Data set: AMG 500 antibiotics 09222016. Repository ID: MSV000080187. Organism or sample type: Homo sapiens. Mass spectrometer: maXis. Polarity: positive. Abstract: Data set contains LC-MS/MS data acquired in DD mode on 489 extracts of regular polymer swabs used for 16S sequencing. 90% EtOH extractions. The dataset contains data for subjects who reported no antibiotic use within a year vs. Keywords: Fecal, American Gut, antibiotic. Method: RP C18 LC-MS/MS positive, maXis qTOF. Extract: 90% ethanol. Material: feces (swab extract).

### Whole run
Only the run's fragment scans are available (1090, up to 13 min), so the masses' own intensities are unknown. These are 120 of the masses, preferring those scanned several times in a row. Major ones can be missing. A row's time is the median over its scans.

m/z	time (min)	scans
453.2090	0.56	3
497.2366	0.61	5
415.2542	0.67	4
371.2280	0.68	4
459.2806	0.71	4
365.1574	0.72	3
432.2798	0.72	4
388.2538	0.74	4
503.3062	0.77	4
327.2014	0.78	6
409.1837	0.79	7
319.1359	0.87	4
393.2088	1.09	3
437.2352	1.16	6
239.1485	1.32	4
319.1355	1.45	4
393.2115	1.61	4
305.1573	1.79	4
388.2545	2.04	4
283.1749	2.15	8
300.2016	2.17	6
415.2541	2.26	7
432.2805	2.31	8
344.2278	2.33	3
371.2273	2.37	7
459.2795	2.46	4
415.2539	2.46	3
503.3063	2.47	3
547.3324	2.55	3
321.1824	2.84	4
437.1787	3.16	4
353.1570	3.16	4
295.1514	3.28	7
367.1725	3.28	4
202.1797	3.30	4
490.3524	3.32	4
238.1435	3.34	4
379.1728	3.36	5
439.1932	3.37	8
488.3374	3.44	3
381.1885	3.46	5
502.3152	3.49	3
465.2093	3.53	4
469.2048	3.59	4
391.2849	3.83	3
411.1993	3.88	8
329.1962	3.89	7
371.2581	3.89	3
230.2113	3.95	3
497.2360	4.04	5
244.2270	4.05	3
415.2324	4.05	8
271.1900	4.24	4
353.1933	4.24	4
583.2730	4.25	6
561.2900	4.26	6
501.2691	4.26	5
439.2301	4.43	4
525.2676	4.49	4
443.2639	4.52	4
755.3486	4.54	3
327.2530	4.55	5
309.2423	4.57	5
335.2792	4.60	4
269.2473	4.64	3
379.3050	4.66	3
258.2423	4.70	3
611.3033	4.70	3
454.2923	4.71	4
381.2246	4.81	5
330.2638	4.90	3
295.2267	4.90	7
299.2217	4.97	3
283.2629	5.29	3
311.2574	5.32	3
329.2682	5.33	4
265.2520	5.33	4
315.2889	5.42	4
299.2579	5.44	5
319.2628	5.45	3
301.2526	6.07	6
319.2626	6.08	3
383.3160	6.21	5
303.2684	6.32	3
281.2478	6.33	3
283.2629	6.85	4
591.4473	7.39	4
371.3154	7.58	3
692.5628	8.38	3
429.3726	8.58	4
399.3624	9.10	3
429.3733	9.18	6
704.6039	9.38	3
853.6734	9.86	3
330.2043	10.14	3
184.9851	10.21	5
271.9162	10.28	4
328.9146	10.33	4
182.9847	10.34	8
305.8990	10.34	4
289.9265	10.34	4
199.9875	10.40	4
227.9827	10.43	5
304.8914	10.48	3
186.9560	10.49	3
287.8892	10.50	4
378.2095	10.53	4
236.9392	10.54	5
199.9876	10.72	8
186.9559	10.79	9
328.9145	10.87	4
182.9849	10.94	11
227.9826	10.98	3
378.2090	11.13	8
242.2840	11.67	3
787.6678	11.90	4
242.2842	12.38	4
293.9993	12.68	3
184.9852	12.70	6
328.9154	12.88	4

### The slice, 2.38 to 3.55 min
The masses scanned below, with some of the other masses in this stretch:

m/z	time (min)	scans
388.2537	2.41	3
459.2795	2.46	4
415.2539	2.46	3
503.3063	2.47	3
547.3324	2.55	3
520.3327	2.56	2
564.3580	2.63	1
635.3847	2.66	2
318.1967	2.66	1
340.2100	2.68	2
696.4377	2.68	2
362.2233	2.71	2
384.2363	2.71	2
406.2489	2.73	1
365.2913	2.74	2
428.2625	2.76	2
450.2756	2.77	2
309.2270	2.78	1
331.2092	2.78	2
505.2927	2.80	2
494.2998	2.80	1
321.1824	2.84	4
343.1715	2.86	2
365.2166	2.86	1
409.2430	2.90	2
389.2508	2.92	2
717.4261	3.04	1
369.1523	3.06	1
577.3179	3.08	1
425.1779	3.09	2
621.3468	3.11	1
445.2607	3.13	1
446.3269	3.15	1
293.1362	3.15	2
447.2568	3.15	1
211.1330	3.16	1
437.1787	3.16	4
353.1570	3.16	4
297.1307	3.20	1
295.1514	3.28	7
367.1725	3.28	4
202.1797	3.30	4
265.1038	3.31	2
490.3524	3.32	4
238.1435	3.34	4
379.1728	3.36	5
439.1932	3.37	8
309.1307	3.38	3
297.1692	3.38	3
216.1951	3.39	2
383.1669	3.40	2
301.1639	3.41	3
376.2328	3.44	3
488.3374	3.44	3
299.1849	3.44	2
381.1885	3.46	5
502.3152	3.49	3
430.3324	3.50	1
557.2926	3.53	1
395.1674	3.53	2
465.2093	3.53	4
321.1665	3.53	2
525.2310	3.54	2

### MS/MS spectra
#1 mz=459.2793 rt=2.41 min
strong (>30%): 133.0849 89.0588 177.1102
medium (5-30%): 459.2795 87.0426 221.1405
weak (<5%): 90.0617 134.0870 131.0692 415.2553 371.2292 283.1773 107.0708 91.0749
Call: C20H42O11, [M+H]+: decaethylene glycol or an isomer (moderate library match). OCCOCCOCCOCCOCCOCCOCCOCCOCCOCCO

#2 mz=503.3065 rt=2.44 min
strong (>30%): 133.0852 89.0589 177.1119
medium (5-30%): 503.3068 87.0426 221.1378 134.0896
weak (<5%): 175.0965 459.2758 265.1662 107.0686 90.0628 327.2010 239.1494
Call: [M+H]+ of undecaethylene glycol (C22H46O12); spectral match. C(COCCOCCOCCOCCO)OCCOCCOCCOCCOCCOCCO

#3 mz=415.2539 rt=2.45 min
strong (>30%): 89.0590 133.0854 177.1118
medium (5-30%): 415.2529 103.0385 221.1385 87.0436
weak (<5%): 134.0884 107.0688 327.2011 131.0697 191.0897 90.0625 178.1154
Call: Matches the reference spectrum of Nonaethylene glycol. Formula C18H38O10, ion [M+H]+, structure OCCOCCOCCOCCOCCOCCOCCOCCOCCO.

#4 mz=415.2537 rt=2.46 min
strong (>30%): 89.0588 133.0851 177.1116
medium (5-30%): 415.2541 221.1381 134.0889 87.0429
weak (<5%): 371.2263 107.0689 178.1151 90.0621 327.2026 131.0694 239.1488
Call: C18H38O10, seen as [M+H]+. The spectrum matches Nonaethylene glycol, OCCOCCOCCOCCOCCOCCOCCOCCOCCO (MSI level 2).

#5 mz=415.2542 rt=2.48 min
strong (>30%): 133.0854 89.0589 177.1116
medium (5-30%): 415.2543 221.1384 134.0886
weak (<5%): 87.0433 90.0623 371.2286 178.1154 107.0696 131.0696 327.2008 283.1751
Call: Nonaethylene glycol, C18H38O10, [M+H]+, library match (level 2). SMILES C(COCCOCCOCCO)OCCOCCOCCOCCOCCO

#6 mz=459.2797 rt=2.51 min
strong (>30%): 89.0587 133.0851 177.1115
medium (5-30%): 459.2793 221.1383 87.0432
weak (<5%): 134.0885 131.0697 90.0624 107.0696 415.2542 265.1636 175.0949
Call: Level 3: C20H42O11 | [M+H]+ | decaethylene glycol or isomer | OCCOCCOCCOCCOCCOCCOCCOCCOCCOCCO

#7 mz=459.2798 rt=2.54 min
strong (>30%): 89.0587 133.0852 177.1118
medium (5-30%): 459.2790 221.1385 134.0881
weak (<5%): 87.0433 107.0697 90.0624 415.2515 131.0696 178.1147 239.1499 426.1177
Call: Tentative: decaethylene glycol (C20H42O11, [M+H]+), OCCOCCOCCOCCOCCOCCOCCOCCOCCOCCO, or a close isomer.

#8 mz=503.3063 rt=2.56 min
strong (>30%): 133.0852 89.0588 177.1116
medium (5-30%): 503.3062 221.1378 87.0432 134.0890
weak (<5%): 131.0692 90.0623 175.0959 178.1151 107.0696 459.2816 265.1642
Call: Neutral formula C22H46O12 ([M+H]+); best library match undecaethylene glycol, SMILES OCCOCCOCCOCCOCCOCCOCCOCCOCCOCCOCCO.

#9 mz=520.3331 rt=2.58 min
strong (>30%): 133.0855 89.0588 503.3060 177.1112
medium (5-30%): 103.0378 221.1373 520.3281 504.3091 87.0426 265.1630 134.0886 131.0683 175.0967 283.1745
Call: [M+NH4]+ of C22H46O12. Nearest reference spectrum undecaethylene glycol, C(COCCOCCOCCO)OCCOCCOCCOCCOCCOCCOCCO; the fit is partial, so an isomer is as likely.

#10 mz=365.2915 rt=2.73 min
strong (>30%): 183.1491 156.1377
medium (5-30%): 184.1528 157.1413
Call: Composition C20H37N4O2+; not identified further.

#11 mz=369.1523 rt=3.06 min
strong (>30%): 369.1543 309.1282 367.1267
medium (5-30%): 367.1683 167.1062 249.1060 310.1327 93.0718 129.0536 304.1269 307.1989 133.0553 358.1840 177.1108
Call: Low-mass fragments fit 167.1062 C10H15O2+. No formula scored well. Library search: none.

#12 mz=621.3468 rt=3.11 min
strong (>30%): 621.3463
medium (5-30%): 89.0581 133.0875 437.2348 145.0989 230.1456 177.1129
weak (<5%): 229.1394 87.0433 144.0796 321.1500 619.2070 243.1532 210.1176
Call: Low-mass fragments fit 144.0796 C10H10N+, 87.0433 C4H7O2+. No formula scored well. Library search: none.

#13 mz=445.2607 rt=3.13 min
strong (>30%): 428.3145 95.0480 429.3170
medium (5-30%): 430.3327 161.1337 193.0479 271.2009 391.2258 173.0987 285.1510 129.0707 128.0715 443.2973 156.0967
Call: Precursor loses 3 H2O to 391.2258. No formula scored well. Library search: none.

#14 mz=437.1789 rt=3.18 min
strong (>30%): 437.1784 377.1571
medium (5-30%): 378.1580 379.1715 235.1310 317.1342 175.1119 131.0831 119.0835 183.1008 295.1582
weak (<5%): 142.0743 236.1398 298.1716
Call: Ion C20H30NaO9+, likely [M+Na]+ of C20H30O9; structure open.
Candidates for C20H30O9 [M+Na]+, with the chance of each: C=C(CCOC(C)=O)CC1CC(OC(C)=O)C(OC(C)=O)C(CCOC(C)=O)O1 0.11; CC(=O)OC(C)CC(CC(CC1CC2CC(CC(=O)O2)O1)OC(C)=O)OC(C)=O (in silico) 0.09; CC(=O)OC(C)CC(CC(CC1CC(OC(C)=O)C=CO1)OC(C)=O)OC(C)=O (in silico) 0.05; C=CC(CC(COC(C)=O)OC(C)=O)OC(C=C)CC(COC(C)=O)OC(C)=O 0.04; other 0.71

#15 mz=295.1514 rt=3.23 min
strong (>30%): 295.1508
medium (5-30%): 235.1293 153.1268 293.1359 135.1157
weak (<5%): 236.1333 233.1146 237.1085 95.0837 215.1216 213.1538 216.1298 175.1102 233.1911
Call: Ion C14H24NaO5+, likely [M+Na]+ of C14H24O5; structure open.
Candidates for C14H24O5 [M+Na]+, with the chance of each: CC(=O)OC1CC(C(C)(C)O)C(OC(C)=O)CC1C 0.32; CC(=O)OCC(C)C1OCC(OC(C)=O)C(C)C1C 0.05; CCC1(C(C)C)OC(OC(C)=O)C(OC(C)=O)C1C 0.05; [(3R,4S)-2-acetyloxy-4,5,5-triethyloxolan-3-yl] acetate, CCC1C(OC(C)=O)C(OC(C)=O)OC1(CC)CC 0.04; other 0.54

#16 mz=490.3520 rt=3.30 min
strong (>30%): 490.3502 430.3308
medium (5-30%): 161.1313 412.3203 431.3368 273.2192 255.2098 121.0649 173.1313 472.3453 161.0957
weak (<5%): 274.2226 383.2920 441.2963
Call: Composition C29H48NO5+; not identified further.

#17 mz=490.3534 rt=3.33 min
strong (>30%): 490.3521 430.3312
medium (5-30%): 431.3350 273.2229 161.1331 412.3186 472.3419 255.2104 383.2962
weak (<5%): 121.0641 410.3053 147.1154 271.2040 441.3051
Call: Ion C29H48NO5+, likely [M+H]+ of C29H47NO5; structure open.
Candidates for C29H47NO5 [M+H]+, with the chance of each: CC(=O)OC1CC(CO)CNC12OC1CC3C4CCC5CC(O)CCC5(C)C4CCC3(C)C1C2C (in silico) 0.15; CC(=O)OC1CCC2(C)C(CCC3C2CCC2(C)C3CC3OC4(NCC(CO)CC4O)C(C)C32)C1 (in silico) 0.03; other 0.82

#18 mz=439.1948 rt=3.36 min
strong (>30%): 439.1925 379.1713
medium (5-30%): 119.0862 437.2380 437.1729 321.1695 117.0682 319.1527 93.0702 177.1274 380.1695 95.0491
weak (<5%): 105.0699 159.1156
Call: Ion C20H32NaO9+, likely [M+Na]+ of C20H32O9; structure open. Class: Carboxylic acids and derivatives.
Candidates for C20H32O9 [M+Na]+, with the chance of each: CCCCC(OC(C)=O)C(OC(C)=O)C(OC(C)=O)C(CCCC=O)OC(C)=O 0.08; CC(=O)OC(C)CC(CC(CC1CC(OC(C)=O)CCO1)OC(C)=O)OC(C)=O 0.07; other 0.85

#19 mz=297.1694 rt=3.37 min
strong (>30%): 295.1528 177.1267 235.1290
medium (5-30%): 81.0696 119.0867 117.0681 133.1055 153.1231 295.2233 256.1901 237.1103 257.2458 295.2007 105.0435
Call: Composition C16H25O5+; not identified further.

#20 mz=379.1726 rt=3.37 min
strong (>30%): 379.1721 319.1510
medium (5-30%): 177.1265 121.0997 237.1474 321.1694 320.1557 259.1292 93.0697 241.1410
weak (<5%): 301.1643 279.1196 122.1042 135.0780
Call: Ion C18H28NaO7+, likely [M+Na]+ of C18H28O7; structure open.

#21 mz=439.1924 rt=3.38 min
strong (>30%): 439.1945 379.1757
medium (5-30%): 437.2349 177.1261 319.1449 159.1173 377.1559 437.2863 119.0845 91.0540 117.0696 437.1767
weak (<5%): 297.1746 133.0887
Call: Low-mass fragments fit 119.0845 C9H11+, 117.0696 C9H9+, 91.0540 C7H7+. Possible markers: 91.0540 (benzyl or tropylium). No formula scored well. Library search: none.

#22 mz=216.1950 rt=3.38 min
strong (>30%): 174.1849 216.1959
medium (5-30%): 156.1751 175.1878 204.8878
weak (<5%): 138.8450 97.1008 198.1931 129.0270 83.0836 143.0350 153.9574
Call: Ion C12H26NO2+, likely [M+H]+ of C12H25NO2; structure open. This scan alone may not settle the call.

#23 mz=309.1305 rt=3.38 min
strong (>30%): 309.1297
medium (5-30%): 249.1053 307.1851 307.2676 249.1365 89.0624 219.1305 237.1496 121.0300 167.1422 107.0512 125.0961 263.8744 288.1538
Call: Tentative composition C14H22NaO6+. This scan alone may not settle the call.

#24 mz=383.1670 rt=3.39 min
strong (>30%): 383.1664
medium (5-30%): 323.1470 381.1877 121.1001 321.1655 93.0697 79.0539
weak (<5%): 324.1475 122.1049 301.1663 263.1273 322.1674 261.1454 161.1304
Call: Ion C17H28NaO8+, likely [M+Na]+ of C17H28O8; structure open.
Candidates for C17H28O8 [M+Na]+, with the chance of each: 4,6,8-triacetyloxynonan-2-yl acetate, CC(=O)OC(C)CC(CC(CC(C)OC(C)=O)OC(C)=O)OC(C)=O 0.25; [5-acetyloxy-3,3-bis(2-acetyloxyethyl)pentyl] acetate, CC(=O)OCCC(CCOC(C)=O)(CCOC(C)=O)CCOC(C)=O 0.23; [(2R,3R,4R,5S)-3,4,5-triacetyloxynonan-2-yl] acetate, CCCCC(OC(C)=O)C(OC(C)=O)C(OC(C)=O)C(C)OC(C)=O 0.08; other 0.44

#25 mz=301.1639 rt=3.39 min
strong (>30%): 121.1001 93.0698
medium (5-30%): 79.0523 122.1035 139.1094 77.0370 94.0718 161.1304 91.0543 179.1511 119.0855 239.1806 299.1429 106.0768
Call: Precursor loses C6H12O6 to 121.1001. Ion C15H25O6+, likely [M+H]+ of C15H24O6; structure open.

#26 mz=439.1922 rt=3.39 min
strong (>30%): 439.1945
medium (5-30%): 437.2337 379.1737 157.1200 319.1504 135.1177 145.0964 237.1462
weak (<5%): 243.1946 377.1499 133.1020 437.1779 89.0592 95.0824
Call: Low-mass fragments fit 145.0964 C6H13N2O2+, 89.0592 C4H9O2+. No formula scored well. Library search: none.

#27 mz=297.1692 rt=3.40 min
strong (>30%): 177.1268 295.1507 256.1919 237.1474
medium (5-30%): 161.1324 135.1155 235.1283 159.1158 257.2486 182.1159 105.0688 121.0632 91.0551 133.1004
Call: Composition C16H25O5+; not identified further.
Candidates for C16H24O5 [M+H]+, with the chance of each: Talaperoxide A, CC(=O)OC1CCC23CC1OOC2(C)C(=O)CCC3(C)C 0.08; CC(=O)OC1C=C2C(C)CCC(O)C2(C)CC1OC(C)=O (in silico) 0.04; other 0.88

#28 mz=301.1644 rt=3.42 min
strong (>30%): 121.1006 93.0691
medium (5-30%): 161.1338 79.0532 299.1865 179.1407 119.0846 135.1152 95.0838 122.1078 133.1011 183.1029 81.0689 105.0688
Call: Precursor loses C6H12O6 to 121.1006. Tentative composition C15H25O6+. This scan alone may not settle the call.

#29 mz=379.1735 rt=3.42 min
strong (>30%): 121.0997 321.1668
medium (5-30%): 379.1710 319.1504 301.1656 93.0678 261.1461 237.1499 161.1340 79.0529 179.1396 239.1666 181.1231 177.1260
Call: Ion C18H28NaO7+, likely [M+Na]+ of C18H28O7; structure open. Class: Carboxylic acids and derivatives.

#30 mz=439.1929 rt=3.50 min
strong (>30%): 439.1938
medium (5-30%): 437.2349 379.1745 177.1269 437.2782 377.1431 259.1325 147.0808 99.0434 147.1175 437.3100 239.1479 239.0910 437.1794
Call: Tentative composition C20H32NaO9+.

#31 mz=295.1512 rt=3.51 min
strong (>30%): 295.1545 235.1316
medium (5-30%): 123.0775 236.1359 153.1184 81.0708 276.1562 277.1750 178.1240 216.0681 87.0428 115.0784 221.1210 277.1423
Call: Low-mass fragments fit 87.0428 C4H7O2+. No formula scored well. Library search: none.

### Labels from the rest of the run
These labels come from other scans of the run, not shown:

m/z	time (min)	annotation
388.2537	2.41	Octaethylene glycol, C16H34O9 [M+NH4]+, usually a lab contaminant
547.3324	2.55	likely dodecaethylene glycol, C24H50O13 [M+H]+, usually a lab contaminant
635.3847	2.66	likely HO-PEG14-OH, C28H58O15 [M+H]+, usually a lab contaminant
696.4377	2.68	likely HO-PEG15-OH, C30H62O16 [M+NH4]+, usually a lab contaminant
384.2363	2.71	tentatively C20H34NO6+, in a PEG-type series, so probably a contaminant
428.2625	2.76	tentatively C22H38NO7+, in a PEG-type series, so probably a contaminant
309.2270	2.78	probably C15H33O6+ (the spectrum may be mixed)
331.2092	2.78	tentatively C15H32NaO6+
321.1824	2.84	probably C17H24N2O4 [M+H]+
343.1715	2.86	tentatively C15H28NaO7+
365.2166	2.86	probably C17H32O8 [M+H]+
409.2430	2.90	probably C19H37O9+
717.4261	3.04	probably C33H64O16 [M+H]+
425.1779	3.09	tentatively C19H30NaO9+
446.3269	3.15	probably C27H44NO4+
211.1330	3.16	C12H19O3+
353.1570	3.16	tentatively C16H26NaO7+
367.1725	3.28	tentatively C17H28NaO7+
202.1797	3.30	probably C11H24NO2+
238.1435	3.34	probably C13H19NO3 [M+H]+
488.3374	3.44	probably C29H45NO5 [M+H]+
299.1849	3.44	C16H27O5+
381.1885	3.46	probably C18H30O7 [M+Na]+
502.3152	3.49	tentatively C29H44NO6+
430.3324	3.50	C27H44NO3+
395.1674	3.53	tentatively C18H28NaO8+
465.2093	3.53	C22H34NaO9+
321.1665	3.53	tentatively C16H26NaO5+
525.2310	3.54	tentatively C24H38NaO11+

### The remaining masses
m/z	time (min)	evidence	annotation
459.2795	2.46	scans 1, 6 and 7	tentatively decaethylene glycol or an isomer, C20H42O11 [M+H]+, usually a lab contaminant
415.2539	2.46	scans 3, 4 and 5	putatively Nonaethylene glycol, C18H38O10 [M+H]+, usually a lab contaminant
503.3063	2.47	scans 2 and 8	putatively undecaethylene glycol, C22H46O12 [M+H]+, usually a lab contaminant
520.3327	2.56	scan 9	tentatively undecaethylene glycol or an isomer, C22H46O12 [M+NH4]+, usually a lab contaminant
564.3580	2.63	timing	probably [M+NH4]+ of the molecule that gives 547.3324 (likely dodecaethylene glycol), usually a lab contaminant
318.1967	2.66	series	probably an ethoxylated polymer, in a series 44.026 Da apart in neutral mass
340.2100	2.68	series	probably an ethoxylated polymer, in a series 44.026 Da apart in neutral mass
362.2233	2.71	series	probably an ethoxylated polymer, in a series 44.026 Da apart in neutral mass
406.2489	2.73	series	probably an ethoxylated polymer, in a series 44.026 Da apart in neutral mass
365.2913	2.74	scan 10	C20H37N4O2+
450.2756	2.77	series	probably an ethoxylated polymer, in a series 44.026 Da apart in neutral mass
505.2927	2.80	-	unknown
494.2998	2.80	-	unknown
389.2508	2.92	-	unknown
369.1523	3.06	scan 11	unknown
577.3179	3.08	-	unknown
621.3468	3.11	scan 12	unknown
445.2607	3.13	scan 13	unknown
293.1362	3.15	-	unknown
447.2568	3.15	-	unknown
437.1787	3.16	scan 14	probably C20H30O9 [M+Na]+
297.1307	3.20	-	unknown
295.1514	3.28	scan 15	probably C14H24O5 [M+Na]+
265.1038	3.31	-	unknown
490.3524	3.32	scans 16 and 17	probably C29H47NO5 [M+H]+
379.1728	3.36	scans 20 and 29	probably C18H28O7 [M+Na]+
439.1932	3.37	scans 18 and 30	probably C20H32O9 [M+Na]+
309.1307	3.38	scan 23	tentatively C14H22NaO6+
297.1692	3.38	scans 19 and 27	probably C16H25O5+
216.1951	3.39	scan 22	probably C12H25NO2 [M+H]+
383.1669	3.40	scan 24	probably C17H28O8 [M+Na]+
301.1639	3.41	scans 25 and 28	probably C15H24O6 [M+H]+
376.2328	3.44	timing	probably [M+NH4]+ of the molecule that gives 381.1885 (C18H30O7)
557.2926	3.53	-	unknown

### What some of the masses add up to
- At 2.55 min, 2 masses probably come from one molecule, likely dodecaethylene glycol (C24H50O13), usually a lab contaminant: 547.3324 [M+H]+ and 564.3580 [M+NH4]+.
- At 3.46 min, 2 masses probably come from one molecule, C18H30O7: 381.1885 [M+Na]+ and 376.2328 [M+NH4]+.